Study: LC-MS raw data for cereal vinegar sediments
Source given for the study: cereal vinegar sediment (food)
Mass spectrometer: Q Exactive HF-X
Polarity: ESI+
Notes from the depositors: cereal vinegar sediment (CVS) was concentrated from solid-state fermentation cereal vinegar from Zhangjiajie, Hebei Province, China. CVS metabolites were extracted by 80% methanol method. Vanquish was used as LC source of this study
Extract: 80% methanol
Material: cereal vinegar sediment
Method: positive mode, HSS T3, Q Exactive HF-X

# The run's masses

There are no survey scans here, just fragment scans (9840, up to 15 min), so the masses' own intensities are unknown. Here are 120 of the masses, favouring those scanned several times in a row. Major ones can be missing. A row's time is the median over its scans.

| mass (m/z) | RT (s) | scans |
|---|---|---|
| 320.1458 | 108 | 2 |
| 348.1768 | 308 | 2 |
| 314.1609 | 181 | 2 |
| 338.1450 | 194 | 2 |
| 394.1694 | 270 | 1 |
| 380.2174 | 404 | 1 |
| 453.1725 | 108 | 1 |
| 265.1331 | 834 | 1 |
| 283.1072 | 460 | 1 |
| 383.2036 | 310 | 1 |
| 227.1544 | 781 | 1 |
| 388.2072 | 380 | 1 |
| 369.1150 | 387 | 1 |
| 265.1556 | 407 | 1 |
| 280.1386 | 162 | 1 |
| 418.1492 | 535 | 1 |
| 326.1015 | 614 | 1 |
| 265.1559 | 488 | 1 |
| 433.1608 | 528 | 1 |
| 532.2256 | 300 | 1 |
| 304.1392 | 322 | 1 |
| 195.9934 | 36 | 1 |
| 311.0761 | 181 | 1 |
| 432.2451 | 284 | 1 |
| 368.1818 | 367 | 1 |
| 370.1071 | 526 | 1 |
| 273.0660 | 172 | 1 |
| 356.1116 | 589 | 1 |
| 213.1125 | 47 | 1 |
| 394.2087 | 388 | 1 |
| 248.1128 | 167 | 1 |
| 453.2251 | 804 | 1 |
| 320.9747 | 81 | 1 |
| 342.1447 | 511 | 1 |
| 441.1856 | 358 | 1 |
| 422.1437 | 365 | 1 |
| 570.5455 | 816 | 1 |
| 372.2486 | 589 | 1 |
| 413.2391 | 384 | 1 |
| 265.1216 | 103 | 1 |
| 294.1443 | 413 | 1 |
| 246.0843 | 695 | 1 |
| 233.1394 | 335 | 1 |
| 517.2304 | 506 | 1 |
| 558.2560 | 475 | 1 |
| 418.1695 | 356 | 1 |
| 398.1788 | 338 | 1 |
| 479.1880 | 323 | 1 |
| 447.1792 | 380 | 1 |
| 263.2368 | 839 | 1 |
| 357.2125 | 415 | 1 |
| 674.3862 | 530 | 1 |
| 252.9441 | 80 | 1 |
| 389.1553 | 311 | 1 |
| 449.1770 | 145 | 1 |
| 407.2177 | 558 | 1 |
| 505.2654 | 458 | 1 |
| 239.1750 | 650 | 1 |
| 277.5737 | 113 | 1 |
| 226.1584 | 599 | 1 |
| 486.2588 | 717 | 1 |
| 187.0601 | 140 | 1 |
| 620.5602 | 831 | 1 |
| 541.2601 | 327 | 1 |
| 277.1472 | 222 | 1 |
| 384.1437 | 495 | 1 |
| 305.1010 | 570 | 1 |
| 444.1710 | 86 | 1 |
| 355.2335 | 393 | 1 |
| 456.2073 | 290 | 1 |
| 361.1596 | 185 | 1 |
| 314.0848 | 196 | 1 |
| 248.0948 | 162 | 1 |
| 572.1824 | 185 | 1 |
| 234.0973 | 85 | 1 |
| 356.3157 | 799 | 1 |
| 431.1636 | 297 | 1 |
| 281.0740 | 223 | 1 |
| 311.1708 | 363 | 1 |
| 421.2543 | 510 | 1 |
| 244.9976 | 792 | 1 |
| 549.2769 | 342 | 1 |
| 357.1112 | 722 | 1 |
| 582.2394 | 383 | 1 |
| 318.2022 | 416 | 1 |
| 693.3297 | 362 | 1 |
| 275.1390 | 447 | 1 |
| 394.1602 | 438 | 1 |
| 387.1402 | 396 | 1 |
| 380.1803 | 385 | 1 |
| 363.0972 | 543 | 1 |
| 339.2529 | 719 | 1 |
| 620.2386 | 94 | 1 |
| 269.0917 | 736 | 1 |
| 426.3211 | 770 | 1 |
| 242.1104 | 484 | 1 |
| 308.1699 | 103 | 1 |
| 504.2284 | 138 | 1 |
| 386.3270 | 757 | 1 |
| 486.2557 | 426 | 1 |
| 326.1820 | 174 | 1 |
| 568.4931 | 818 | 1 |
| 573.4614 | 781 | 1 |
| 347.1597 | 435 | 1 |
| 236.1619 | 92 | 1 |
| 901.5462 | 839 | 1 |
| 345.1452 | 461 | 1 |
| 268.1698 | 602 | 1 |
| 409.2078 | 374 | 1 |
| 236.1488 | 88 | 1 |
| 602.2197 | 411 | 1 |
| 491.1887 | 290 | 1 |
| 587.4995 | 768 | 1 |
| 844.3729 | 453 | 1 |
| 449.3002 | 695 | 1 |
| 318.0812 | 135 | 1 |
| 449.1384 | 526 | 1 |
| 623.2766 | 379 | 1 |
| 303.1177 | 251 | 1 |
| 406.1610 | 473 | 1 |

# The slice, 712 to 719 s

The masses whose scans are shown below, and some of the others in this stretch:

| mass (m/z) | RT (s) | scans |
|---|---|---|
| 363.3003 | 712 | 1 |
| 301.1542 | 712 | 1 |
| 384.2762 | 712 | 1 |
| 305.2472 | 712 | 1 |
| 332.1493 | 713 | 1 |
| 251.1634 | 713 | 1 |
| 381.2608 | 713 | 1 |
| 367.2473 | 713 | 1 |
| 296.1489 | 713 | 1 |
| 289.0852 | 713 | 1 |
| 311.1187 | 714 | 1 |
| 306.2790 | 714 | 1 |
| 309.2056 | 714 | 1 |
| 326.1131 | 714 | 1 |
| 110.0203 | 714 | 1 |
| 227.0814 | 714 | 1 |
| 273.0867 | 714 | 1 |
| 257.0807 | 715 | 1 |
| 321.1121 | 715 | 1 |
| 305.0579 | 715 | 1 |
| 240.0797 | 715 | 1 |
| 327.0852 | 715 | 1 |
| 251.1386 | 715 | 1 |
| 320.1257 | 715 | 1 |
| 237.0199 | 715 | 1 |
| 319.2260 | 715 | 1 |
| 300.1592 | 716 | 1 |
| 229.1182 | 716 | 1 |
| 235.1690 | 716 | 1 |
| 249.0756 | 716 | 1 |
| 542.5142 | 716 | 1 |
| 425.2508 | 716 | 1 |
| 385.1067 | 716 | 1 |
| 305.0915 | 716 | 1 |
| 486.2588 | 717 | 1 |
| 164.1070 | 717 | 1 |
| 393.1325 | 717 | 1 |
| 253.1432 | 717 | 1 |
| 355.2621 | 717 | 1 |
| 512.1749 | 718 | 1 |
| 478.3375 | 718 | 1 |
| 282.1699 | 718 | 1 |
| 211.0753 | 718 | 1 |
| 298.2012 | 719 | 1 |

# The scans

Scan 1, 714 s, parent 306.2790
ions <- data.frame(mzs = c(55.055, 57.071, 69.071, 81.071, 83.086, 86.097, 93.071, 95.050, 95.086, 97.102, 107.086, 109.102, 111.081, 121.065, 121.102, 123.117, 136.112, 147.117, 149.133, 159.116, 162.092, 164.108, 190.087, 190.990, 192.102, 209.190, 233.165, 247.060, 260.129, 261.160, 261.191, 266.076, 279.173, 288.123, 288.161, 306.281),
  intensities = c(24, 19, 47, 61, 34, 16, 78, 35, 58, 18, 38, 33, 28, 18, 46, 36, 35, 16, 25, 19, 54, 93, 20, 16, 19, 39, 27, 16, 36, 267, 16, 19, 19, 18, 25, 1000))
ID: Ion formula probably C20H36NO+. Confidence 0.79.
Structure candidates for C20H35NO [M+H]+, most likely first: 7% 3,7,11,15-tetramethylhexadeca-6,10,14-trienamide, CC(C)=CCCC(C)=CCCC(C)=CCCC(C)CC(N)=O; 5% CC(C)=CCCC(C)=CCCC(C)=CCCC(C)=CCON; 3% CC(C)C1CCC2C(CCC3C(C)(C(N)=O)CCCC23C)C1; 85% other
Fragment ions: 55.055: C4H7+; 57.071: C4H9+; 69.071: C5H9+; 81.071: C6H9+; 83.086: C6H11+; 86.097: C5H12N+; 93.071: C7H9+; 95.050: C6H7O+; 95.086: C7H11+; 97.102: C7H13+; 107.086: C8H11+; 109.102: C8H13+; 111.081: C7H11O+; 121.065: C8H9O+; 121.102: C9H13+; 123.117: C9H15+; 136.112: C9H14N+; 147.117: C11H15+; 149.133: C11H17+; 164.108: C10H14NO+; 209.190: C14H25O+; 306.281: C20H36NO+ precursor

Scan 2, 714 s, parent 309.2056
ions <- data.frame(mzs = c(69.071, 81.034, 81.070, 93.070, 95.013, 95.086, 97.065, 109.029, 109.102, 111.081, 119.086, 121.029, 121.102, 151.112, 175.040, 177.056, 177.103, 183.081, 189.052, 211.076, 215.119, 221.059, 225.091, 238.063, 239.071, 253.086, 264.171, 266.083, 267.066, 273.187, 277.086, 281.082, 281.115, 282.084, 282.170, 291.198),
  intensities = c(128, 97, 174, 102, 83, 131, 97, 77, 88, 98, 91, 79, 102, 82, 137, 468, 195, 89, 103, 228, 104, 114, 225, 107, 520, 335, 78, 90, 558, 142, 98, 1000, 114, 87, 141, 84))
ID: Ion formula probably C18H29O4+. A better scan would help confirm this. Much of the strong signal is not assigned to this ion.

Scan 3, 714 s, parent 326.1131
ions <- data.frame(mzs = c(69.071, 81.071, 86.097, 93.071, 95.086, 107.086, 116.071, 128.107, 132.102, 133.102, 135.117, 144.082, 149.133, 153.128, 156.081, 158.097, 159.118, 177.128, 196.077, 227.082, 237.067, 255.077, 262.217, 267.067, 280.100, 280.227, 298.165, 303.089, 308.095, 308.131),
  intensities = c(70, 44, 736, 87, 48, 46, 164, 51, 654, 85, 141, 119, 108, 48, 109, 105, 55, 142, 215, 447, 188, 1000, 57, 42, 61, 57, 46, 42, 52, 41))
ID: Ranked ion formulas (unconfirmed): C17H16N3O4+, score 0.69. Top candidate: [M+H]+ of C17H15N3O4. Assuming C17H16N3O4+: fragment formulas: 267.067 C16H11O4+, 255.077 C14H11N2O3+, 237.067 C14H9N2O2+, 227.082 C13H11N2O2+, 196.077 C13H10NO+, 158.097 C11H12N+, 156.081 C11H10N+, 144.082 C10H10N+, 116.071 C5H10NO2+, 107.086 C8H11+, 95.086 C7H11+, 93.071 C7H9+, 81.071 C6H9+, 69.071 C5H9+. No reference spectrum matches.

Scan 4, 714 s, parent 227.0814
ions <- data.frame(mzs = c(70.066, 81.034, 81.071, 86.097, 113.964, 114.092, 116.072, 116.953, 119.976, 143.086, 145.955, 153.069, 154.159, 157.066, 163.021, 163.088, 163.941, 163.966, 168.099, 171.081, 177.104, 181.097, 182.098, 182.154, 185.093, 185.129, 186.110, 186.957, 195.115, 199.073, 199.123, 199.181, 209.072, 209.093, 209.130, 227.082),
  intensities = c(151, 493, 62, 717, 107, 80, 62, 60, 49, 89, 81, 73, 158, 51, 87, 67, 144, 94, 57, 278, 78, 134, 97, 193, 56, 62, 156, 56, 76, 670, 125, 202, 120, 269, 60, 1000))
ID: Ion C13H11N2O2+, likely [M+H]+ of C13H10N2O2; structure open.

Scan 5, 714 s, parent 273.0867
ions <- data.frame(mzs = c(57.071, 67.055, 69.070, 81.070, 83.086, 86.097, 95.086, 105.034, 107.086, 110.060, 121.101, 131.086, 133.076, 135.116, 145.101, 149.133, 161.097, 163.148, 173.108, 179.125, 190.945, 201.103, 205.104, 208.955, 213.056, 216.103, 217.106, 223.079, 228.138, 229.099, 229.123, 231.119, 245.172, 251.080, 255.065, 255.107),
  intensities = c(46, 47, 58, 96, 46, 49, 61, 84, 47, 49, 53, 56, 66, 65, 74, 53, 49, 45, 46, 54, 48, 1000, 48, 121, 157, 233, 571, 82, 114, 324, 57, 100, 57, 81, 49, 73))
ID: Neutral losses: CO2 to 229.099. Fragments with one fitting formula: 131.086 C10H11+, 121.101 C9H13+, 105.034 C7H5O+, 95.086 C7H11+, 81.070 C6H9+, 69.070 C5H9+. Formula: undetermined. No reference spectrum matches.

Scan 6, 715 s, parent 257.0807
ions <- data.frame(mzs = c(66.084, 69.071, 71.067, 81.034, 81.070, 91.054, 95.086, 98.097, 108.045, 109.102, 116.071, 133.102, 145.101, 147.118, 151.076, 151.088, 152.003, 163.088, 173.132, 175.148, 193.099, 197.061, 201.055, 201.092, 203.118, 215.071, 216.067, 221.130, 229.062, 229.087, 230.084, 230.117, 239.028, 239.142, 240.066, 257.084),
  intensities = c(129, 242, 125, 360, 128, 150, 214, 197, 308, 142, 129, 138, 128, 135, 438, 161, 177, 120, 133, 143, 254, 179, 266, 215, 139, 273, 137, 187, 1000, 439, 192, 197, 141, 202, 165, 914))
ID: Ion formula probably C15H13O4+.

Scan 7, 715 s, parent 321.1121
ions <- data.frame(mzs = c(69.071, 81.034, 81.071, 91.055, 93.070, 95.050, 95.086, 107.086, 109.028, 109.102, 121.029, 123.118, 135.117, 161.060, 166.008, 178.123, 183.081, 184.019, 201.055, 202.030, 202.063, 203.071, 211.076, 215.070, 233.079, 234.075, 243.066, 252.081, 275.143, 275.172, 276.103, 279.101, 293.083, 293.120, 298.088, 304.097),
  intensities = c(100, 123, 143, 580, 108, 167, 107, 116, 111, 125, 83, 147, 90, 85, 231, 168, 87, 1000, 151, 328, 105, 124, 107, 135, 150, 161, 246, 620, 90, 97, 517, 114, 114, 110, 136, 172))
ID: Neutral losses: CO to 293.120, C2H4 to 293.083, C6H6 to 243.066. Fragments with one fitting formula: 135.117 C10H15+, 123.118 C9H15+, 109.102 C8H13+, 109.028 C6H5O2+, 107.086 C8H11+, 95.086 C7H11+, 95.050 C6H7O+, 93.070 C7H9+, 91.055 C7H7+, 81.071 C6H9+, 81.034 C5H5O+, 69.071 C5H9+. Formula: undetermined. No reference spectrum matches.

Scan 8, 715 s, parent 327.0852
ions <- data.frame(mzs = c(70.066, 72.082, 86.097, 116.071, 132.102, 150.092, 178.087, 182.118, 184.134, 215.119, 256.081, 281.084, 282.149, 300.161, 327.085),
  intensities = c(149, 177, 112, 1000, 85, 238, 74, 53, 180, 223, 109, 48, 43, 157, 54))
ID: Fragments with one fitting formula: 150.092 C9H12NO+, 132.102 C6H14NO2+, 116.071 C5H10NO2+, 86.097 C5H12N+, 72.082 C4H10N+, 70.066 C4H8N+. Ranked ion formulas (unconfirmed): C10H19N2O8S+, score 0.33; C12H16N4O5P+, score 0.13. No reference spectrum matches.

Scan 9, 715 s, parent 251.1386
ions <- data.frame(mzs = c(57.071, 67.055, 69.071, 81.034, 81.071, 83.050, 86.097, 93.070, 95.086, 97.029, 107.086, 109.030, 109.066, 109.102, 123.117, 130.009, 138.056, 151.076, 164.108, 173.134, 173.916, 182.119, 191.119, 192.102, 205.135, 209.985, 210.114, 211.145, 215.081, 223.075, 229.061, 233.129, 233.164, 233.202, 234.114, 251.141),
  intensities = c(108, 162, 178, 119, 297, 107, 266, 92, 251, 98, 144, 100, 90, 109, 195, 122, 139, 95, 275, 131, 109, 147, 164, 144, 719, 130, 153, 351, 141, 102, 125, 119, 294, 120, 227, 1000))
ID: Ion C13H19N2O3+, likely [M+H]+ of C13H18N2O3; structure open. Confidence 0.84.
Structure candidates for C13H18N2O3 [M+H]+, most likely first: 39% Heptabarb, CCC1(C2=CCCCCC2)C(=O)NC(=O)NC1=O; 61% other
Fragment ions: 57.071: C4H9+; 67.055: C5H7+; 69.071: C5H9+; 81.034: C5H5O+; 81.071: C6H9+; 83.050: C5H7O+; 86.097: C5H12N+; 93.070: C7H9+; 95.086: C7H11+; 97.029: C5H5O2+; 107.086: C8H11+; 109.030: C6H5O2+; 109.066: C7H9O+; 109.102: C8H13+; 123.117: C9H15+; 138.056: C7H8NO2+; 151.076: C9H11O2+; 164.108: C10H14NO+; 182.119: C10H16NO2+; 191.119: C11H15N2O+; 192.102: C11H14NO2+; 205.135: C12H17N2O+; 210.114: C11H16NO3+; 233.129: C13H17N2O2+; 234.114: C13H16NO3+; 251.141: C13H19N2O3+ precursor

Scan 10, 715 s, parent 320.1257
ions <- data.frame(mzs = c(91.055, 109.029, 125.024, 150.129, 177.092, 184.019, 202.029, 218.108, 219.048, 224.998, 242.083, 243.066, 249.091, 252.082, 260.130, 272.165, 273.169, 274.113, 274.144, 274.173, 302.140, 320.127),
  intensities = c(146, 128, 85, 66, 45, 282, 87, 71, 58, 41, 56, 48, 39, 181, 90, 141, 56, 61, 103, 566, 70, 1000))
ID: Fragments with one fitting formula: 150.129 C10H16N+, 125.024 C6H5O3+, 109.029 C6H5O2+, 91.055 C7H7+. Formula: undetermined. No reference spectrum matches.

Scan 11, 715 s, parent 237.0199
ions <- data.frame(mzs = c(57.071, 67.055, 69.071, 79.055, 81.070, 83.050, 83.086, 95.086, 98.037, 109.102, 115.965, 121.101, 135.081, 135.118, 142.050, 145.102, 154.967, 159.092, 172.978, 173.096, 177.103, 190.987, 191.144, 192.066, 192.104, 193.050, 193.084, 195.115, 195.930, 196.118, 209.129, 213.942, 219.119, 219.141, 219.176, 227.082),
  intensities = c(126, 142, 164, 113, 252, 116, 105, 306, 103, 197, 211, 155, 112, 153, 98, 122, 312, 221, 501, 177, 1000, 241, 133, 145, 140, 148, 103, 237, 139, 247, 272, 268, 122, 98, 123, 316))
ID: Fragments with one fitting formula: 83.050 C5H7O+, 57.071 C4H9+. Formula: undetermined. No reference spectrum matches.

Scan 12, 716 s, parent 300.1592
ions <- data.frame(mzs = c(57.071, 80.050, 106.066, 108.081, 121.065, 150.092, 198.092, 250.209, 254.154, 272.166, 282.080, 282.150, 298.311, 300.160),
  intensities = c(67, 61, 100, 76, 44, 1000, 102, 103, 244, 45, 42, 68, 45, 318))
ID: Composition C18H22NO3+; not identified further. Confidence 0.99.
Fragment ions: 57.071: C4H9+; 80.050: C5H6N+; 106.066: C7H8N+; 108.081: C7H10N+; 121.065: C8H9O+; 150.092: C9H12NO+; 198.092: C13H12NO+; 254.154: C17H20NO+; 272.166: C17H22NO2+; 282.150: C18H20NO2+; 300.160: C18H22NO3+ precursor

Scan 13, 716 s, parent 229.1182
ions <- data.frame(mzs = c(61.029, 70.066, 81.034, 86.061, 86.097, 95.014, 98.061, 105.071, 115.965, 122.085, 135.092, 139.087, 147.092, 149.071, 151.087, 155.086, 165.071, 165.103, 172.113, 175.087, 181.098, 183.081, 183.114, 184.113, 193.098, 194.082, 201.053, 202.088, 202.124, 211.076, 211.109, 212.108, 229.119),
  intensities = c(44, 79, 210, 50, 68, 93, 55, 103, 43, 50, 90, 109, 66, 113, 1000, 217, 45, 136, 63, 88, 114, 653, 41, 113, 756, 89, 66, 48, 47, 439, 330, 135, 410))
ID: Ion C10H17N2O4+, likely [M+H]+ of C10H16N2O4; structure open. Confidence 0.97.
Fragment ions: 61.029: C2H5O2+; 70.066: C4H8N+; 81.034: C5H5O+; 86.061: C4H8NO+; 86.097: C5H12N+; 95.014: C5H3O2+; 98.061: C5H8NO+; 105.071: C8H9+; 135.092: C8H11N2+; 139.087: C7H11N2O+; 147.092: C9H11N2+; 149.071: C8H9N2O+; 151.087: C8H11N2O+; 165.103: C9H13N2O+; 175.087: C10H11N2O+; 181.098: C9H13N2O2+; 183.114: C9H15N2O2+; 193.098: C10H13N2O2+; 194.082: C10H12NO3+; 211.109: C10H15N2O3+; 229.119: C10H17N2O4+ precursor

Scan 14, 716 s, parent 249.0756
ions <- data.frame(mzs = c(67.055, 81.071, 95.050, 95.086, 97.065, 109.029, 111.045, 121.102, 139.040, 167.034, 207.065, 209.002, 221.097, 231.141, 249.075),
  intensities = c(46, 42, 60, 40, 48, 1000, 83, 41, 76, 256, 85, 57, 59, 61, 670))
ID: Ranked ion formulas (unconfirmed): C13H13O5+, score 0.83. Top candidate: [M+H]+ of C13H12O5. Assuming C13H13O5+: assigned product ions: 167.034 C8H7O4+, 139.040 C7H7O3+, 111.045 C6H7O2+, 109.029 C6H5O2+, 97.065 C6H9O+, 95.050 C6H7O+, 81.071 C6H9+, 67.055 C5H7+. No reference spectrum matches.

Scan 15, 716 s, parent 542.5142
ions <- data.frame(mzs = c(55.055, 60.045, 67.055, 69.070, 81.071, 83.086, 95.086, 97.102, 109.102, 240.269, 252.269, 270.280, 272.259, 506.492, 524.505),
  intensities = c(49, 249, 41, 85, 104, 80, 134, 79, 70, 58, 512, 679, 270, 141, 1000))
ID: Ion C33H68NO4+, likely [M+H]+ of C33H67NO4; structure open. Confidence 0.95.
Fragment ions: 55.055: C4H7+; 60.045: C2H6NO+; 67.055: C5H7+; 69.070: C5H9+; 81.071: C6H9+; 83.086: C6H11+; 95.086: C7H11+; 97.102: C7H13+; 109.102: C8H13+; 240.269: C16H34N+; 252.269: C17H34N+; 270.280: C17H36NO+; 272.259: C16H34NO2+; 524.505: C33H66NO3+

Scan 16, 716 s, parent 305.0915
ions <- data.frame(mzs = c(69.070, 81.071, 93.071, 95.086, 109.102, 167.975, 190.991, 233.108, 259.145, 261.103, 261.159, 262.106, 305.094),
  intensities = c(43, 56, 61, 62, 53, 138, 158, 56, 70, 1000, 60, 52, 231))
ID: Neutral losses: CO2 to 261.103. Ranked ion formulas (unconfirmed): C18H13N2O3+, score 0.54; C10H17N4O5S+, score 0.24. Top candidate: [M+H]+ of C18H12N2O3. Assuming C18H13N2O3+: assigned ions: 261.103 C17H13N2O+, 233.108 C16H13N2+. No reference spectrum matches.

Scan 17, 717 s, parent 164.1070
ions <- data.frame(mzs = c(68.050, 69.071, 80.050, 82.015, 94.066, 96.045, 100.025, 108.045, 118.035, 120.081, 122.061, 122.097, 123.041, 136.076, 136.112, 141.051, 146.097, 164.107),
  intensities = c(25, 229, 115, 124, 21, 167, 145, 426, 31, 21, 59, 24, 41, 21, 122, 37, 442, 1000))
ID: Composition C10H14NO+; not identified further. Confidence 1.00.
Fragment ions: 68.050: C4H6N+; 69.071: C5H9+; 80.050: C5H6N+; 94.066: C6H8N+; 96.045: C5H6NO+; 108.045: C6H6NO+; 120.081: C8H10N+; 122.061: C7H8NO+; 122.097: C8H12N+; 136.076: C8H10NO+; 136.112: C9H14N+; 146.097: C10H12N+; 164.107: C10H14NO+ precursor

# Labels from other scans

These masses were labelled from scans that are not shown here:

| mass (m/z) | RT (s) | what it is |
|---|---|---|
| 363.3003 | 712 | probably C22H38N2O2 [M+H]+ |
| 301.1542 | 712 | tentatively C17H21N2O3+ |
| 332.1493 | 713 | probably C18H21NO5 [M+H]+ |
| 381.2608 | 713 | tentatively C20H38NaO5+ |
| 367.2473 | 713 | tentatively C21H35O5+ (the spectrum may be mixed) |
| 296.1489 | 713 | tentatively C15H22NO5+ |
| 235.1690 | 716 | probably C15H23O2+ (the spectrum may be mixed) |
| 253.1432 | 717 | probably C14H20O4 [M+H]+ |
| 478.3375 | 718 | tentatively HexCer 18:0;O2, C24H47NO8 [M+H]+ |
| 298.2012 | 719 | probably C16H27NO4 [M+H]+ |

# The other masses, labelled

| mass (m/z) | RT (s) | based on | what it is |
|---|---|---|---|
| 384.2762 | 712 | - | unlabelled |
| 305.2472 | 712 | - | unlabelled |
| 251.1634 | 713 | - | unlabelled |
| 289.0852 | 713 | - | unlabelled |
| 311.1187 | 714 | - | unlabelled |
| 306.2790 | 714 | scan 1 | tentatively C20H36NO+ |
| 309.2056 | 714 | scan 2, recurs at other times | tentatively C18H29O4+ (the spectrum may be mixed) (perhaps background, or a peak's tail) |
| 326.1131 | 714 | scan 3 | unlabelled |
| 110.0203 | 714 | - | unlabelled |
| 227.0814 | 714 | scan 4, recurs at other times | probably C13H10N2O2 [M+H]+ (perhaps background, or a peak's tail) |
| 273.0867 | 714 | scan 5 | unlabelled |
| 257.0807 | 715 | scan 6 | tentatively C15H13O4+ |
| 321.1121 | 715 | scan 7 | unlabelled |
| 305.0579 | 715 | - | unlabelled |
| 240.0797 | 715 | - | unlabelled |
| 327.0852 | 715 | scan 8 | unlabelled |
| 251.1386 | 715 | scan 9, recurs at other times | probably C13H18N2O3 [M+H]+ (perhaps background, or a peak's tail) |
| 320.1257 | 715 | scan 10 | unlabelled |
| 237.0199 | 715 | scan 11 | unlabelled |
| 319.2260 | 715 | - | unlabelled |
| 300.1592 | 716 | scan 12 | C18H22NO3+ |
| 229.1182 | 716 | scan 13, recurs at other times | probably C10H16N2O4 [M+H]+ (perhaps background, or a peak's tail) |
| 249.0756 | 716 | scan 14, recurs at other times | unlabelled (perhaps background, or a peak's tail) |
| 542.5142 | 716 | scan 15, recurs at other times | probably C33H67NO4 [M+H]+ (perhaps background, or a peak's tail) |
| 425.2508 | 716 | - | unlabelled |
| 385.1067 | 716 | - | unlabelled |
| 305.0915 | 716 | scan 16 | unlabelled |
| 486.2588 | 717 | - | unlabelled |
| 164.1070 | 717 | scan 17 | C10H14NO+ |
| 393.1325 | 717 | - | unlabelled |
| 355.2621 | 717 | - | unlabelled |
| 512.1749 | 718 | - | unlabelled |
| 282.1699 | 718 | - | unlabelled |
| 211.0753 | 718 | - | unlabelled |